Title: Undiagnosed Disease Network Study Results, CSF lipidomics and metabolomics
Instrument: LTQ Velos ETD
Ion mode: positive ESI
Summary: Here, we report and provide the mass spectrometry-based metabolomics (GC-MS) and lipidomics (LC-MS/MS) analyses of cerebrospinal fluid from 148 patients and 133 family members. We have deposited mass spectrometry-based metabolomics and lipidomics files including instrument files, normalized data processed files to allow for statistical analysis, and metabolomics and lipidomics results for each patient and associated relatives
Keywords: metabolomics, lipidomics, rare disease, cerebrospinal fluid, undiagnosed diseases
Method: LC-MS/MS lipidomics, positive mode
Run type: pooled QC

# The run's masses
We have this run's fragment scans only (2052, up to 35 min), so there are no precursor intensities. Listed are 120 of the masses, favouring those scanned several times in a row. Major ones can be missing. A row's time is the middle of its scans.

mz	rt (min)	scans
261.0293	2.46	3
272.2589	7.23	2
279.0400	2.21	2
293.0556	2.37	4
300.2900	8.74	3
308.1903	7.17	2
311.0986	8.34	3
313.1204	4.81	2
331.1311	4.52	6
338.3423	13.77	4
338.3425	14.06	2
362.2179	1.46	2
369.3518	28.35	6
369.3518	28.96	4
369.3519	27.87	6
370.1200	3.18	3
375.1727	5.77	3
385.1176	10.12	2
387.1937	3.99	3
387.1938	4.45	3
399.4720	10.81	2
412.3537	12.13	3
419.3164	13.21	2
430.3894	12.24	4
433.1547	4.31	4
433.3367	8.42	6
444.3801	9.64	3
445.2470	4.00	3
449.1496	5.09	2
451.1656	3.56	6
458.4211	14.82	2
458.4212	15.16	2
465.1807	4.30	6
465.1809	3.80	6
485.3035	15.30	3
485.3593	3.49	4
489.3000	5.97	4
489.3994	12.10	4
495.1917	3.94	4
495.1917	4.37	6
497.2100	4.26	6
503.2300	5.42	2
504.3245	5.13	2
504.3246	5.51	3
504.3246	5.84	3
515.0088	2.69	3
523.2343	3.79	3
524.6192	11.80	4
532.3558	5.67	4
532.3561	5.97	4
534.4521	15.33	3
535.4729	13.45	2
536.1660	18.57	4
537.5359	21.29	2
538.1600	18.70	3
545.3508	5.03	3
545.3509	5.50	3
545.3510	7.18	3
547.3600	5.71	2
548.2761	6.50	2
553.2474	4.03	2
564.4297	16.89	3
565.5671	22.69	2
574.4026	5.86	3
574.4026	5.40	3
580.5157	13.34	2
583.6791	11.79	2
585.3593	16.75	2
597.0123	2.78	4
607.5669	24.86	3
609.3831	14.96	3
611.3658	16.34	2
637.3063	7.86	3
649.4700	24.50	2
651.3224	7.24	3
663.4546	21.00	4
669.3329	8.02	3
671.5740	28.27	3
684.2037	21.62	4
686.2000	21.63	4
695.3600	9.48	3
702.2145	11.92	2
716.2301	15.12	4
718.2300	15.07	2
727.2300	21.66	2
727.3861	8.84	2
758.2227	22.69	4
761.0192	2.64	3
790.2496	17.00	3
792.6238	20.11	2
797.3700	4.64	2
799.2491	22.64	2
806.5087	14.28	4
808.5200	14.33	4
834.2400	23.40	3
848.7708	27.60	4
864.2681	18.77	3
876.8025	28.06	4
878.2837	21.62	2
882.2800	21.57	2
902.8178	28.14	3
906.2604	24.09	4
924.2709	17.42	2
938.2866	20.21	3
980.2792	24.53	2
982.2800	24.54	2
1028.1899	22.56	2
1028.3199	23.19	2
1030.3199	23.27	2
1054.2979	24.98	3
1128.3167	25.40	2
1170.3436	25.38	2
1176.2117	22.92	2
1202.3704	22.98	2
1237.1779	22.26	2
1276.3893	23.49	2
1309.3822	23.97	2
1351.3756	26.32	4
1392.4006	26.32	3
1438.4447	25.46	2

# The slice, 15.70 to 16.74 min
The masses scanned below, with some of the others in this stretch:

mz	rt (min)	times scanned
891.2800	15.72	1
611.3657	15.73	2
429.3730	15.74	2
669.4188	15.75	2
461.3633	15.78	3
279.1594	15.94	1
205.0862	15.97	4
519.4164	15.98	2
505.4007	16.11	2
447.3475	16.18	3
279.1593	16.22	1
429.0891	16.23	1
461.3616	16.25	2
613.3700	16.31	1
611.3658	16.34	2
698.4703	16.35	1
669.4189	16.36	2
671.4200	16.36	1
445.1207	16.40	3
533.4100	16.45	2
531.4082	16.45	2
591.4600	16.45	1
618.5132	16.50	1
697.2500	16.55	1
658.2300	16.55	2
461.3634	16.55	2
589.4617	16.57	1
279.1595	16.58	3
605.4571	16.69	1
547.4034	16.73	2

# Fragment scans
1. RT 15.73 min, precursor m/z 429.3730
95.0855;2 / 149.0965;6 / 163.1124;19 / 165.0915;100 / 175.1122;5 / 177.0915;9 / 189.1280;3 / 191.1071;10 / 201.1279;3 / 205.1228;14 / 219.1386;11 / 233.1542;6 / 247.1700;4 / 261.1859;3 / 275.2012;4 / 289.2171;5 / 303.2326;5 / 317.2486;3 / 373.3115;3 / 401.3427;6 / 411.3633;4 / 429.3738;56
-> Ion formula C29H49O2+; adduct and structure open. Likely class: Prenol lipids.
Peak formulas, by exact mass: 149.0965 C10H13O+; 163.1124 C11H15O+; 165.0915 C10H13O2+; 175.1122 C12H15O+; 177.0915 C11H13O2+; 191.1071 C12H15O2+; 205.1228 C13H17O2+; 219.1386 C14H19O2+; 233.1542 C15H21O2+; 247.1700 C16H23O2+; 289.2171 C19H29O2+; 303.2326 C20H31O2+; 401.3427 C27H45O2+ loss of C2H4; 429.3738 C29H49O2+ precursor

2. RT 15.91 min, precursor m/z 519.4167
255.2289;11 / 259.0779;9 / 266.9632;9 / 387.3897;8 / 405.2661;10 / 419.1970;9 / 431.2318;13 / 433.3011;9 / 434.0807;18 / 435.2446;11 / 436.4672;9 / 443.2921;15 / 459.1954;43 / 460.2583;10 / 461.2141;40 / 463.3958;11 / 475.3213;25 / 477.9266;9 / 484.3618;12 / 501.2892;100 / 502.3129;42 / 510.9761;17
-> Best ion formula, uncertain: C31H55N2O4+. A better scan would help confirm this.

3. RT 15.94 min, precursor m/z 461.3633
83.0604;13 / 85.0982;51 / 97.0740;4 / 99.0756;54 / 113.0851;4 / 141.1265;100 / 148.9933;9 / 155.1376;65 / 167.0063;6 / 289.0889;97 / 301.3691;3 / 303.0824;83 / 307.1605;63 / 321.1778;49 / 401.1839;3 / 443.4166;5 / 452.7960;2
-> Ion formula C29H49O4+; adduct and structure open. A better scan would help confirm this. Much of the strong signal is not assigned to this ion.

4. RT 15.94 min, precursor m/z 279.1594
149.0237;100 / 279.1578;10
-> C16H23O4+; most likely C16H22O4 as [M+H]+. No structure assigned. Likely class: Benzene and substituted derivatives.
Peak formulas, by exact mass: 149.0237 C8H5O3+; 279.1578 C16H23O4+ precursor
Possible structures for C16H22O4 [M+H]+ (probability): Dibutyl phthalate, CCCCOC(=O)c1ccccc1C(=O)OCCCC (30%); Diisobutyl phthalate, CC(C)COC(=O)c1ccccc1C(=O)OCC(C)C (8%); Octyl hydrogen phthalate, CCCCCCCCOC(=O)c1ccccc1C(=O)O (7%); MEHP, CCCCC(CC)COC(=O)c1ccccc1C(=O)O (5%); 2-Methyl butyl propyl phthalate, CCCOC(=O)c1ccccc1C(=O)OCC(C)CC (3%); none of these (47%)

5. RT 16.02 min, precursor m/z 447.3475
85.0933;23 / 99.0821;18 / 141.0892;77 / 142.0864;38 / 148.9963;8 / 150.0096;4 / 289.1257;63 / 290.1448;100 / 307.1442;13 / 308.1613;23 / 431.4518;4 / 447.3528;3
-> Best ion formula, uncertain: C28H47O4+. A better scan would help confirm this. Much of the strong signal is not assigned to this ion.

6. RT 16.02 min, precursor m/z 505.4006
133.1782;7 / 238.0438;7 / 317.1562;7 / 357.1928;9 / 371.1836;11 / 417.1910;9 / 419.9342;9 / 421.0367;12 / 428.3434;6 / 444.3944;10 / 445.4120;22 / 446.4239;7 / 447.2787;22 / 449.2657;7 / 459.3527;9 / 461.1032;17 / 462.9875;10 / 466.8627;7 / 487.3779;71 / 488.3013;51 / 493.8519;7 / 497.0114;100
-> Best ion formula, uncertain: C30H53N2O4+. A better scan would help confirm this. Much of the strong signal is not assigned to this ion.

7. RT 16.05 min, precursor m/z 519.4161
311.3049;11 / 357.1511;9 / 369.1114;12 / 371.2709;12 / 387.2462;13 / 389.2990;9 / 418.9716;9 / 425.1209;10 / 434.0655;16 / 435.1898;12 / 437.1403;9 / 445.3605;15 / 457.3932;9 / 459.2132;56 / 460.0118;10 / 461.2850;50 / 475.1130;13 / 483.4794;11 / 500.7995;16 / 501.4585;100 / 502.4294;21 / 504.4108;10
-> Best ion formula, uncertain: C31H55N2O4+. A better scan would help confirm this.

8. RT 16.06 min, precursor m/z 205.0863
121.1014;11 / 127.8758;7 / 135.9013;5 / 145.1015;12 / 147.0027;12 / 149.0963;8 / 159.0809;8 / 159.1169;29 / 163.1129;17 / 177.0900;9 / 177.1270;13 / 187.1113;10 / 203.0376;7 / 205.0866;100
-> Best ion formula, uncertain: C12H13O3+. A better scan would help confirm this.

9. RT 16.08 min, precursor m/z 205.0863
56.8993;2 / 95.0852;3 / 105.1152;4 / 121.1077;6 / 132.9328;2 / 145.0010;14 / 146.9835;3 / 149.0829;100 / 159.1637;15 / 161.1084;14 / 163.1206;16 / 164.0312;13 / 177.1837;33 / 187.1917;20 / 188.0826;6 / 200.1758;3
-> Best ion formula, uncertain: C12H13O3+. A better scan would help confirm this. Much of the strong signal is not assigned to this ion.

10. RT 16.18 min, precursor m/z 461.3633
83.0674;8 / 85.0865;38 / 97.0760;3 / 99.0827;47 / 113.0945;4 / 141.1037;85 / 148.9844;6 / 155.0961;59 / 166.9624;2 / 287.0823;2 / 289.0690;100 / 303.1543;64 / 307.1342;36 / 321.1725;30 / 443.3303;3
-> Ion formula C29H49O4+; adduct and structure open. A better scan would help confirm this. Much of the strong signal is not assigned to this ion.

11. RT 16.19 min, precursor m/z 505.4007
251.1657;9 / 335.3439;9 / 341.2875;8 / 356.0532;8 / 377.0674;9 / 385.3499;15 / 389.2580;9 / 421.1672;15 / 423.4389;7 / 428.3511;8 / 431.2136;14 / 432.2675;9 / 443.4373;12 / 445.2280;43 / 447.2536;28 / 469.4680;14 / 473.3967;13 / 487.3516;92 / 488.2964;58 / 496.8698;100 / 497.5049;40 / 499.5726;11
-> Best ion formula, uncertain: C30H53N2O4+. A better scan would help confirm this. Much of the strong signal is not assigned to this ion.

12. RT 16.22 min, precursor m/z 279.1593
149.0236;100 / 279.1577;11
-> C16H23O4+; most likely C16H22O4 as [M+H]+. No structure assigned. Likely class: Benzene and substituted derivatives.
Peak formulas, by exact mass: 149.0236 C8H5O3+; 279.1577 C16H23O4+ precursor
Possible structures for C16H22O4 [M+H]+ (probability): Dibutyl phthalate, CCCCOC(=O)c1ccccc1C(=O)OCCCC (30%); Octyl hydrogen phthalate, CCCCCCCCOC(=O)c1ccccc1C(=O)O (7%); Diisobutyl phthalate, CC(C)COC(=O)c1ccccc1C(=O)OCC(C)C (7%); none of these (56%)

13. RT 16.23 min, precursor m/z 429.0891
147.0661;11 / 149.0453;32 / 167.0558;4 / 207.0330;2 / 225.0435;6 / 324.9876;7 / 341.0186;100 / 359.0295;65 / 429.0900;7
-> Reads as siloxane background ion.

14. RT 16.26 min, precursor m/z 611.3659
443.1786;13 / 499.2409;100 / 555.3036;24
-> Best ion formula, uncertain: C40H52O3P+.
Peak formulas, by exact mass: 443.1786 C28H28O3P+; 499.2409 C32H36O3P+; 555.3036 C36H44O3P+ loss of C4H8
Possible structures for C40H51O3P [M+H]+ (probability): CC(C)(C)c1ccc(OP(Oc2ccc(-c3ccccc3)cc2)Oc2ccc(C(C)(C)C)cc2C(C)(C)C)c(C(C)(C)C)c1 (in silico) (10%); none of these (90%)

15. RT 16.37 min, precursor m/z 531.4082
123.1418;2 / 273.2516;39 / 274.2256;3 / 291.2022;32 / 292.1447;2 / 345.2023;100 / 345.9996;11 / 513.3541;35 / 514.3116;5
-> Best ion formula, uncertain: C30H59O5S+. A better scan would help confirm this. Much of the strong signal is not assigned to this ion.

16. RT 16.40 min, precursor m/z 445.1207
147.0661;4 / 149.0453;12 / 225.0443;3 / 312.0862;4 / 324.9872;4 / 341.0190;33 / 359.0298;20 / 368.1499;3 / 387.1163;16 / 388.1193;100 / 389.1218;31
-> Reads as metal adduct ion.

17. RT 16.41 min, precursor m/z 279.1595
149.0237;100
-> C16H23O4+; most likely C16H22O4 as [M+H]+. No structure assigned.
Peak formulas, by exact mass: 149.0237 C8H5O3+

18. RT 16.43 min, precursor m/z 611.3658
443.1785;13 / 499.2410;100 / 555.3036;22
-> Best ion formula, uncertain: C40H52O3P+. Likely class: Benzene and substituted derivatives.
Peak formulas, by exact mass: 443.1785 C28H28O3P+; 499.2410 C32H36O3P+; 555.3036 C36H44O3P+ loss of C4H8
Possible structures for C40H51O3P [M+H]+ (probability): CC(C)(C)c1ccc(OP(Oc2ccc(-c3ccccc3)cc2)Oc2ccc(C(C)(C)C)cc2C(C)(C)C)c(C(C)(C)C)c1 (in silico) (10%); none of these (90%)

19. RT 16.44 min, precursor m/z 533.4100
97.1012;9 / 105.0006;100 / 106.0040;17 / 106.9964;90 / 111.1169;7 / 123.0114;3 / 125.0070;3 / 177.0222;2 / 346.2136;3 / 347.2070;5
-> By mass alone: 111.1169 C8H15+, 97.1012 C7H13+. No formula scored well. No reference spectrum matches.

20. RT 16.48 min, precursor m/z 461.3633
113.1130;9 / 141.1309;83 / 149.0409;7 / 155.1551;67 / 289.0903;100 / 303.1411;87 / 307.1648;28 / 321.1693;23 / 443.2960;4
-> Ion formula C29H49O4+; adduct and structure open. A better scan would help confirm this. Much of the strong signal is not assigned to this ion.

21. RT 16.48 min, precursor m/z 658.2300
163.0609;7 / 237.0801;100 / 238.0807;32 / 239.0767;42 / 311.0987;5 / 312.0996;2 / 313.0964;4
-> Candidate ion formulas, none certain: C34H38ClN3NaO7+, score 0.11. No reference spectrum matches.

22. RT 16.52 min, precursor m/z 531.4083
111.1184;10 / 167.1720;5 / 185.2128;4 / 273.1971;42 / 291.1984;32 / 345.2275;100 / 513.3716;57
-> Best ion formula, uncertain: C30H59O5S+. A better scan would help confirm this. Much of the strong signal is not assigned to this ion.

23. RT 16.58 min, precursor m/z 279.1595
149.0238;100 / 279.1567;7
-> C16H23O4+; most likely C16H22O4 as [M+H]+. No structure assigned.
Peak formulas, by exact mass: 149.0238 C8H5O3+; 279.1567 C16H23O4+ precursor

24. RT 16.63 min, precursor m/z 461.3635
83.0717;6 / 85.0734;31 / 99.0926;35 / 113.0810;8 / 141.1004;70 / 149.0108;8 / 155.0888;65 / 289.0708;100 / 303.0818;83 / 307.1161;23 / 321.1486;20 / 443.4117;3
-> Ion formula C29H49O4+; adduct and structure open. A better scan would help confirm this. Much of the strong signal is not assigned to this ion.

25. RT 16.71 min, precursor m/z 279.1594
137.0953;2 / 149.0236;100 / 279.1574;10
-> C16H23O4+; most likely C16H22O4 as [M+H]+. No structure assigned. Likely class: Benzene and substituted derivatives.
Peak formulas, by exact mass: 149.0236 C8H5O3+; 279.1574 C16H23O4+ precursor
Possible structures for C16H22O4 [M+H]+ (probability): Dibutyl phthalate, CCCCOC(=O)c1ccccc1C(=O)OCCCC (47%); Diisobutyl phthalate, CC(C)COC(=O)c1ccccc1C(=O)OCC(C)C (6%); Octyl hydrogen phthalate, CCCCCCCCOC(=O)c1ccccc1C(=O)O (4%); none of these (43%)

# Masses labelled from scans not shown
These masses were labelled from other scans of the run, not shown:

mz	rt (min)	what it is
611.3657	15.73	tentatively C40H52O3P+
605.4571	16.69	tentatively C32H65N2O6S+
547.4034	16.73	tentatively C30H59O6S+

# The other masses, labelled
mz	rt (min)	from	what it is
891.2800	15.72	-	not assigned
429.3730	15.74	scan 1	C29H49O2+
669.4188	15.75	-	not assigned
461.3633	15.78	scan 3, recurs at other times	probably C29H49O4+ (the spectrum may be mixed) (perhaps background, or a peak's tail)
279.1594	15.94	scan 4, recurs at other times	probably C16H22O4 [M+H]+ (perhaps background, or a peak's tail)
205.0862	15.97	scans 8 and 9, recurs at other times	tentatively C12H13O3+ (perhaps background, or a peak's tail)
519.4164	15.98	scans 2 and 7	tentatively C31H55N2O4+
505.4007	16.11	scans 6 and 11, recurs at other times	tentatively C30H53N2O4+ (the spectrum may be mixed) (perhaps background, or a peak's tail)
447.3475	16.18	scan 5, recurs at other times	tentatively C28H47O4+ (the spectrum may be mixed) (perhaps background, or a peak's tail)
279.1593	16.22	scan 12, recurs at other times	probably C16H22O4 [M+H]+ (perhaps background, or a peak's tail)
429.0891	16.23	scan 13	probably a siloxane background ion
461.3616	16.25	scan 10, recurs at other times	probably C29H49O4+ (the spectrum may be mixed) (perhaps background, or a peak's tail)
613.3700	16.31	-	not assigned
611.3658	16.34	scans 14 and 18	tentatively C40H52O3P+
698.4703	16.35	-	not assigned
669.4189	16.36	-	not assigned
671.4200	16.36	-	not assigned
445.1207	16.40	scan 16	probably a metal adduct ion
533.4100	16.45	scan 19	not assigned
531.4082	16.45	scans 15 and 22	tentatively C30H59O5S+ (the spectrum may be mixed)
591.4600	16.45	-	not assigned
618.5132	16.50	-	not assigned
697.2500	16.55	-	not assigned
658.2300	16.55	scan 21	not assigned
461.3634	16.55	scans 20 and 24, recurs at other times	probably C29H49O4+ (the spectrum may be mixed) (perhaps background, or a peak's tail)
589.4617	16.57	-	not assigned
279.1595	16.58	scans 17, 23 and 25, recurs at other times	probably C16H22O4 [M+H]+ (perhaps background, or a peak's tail)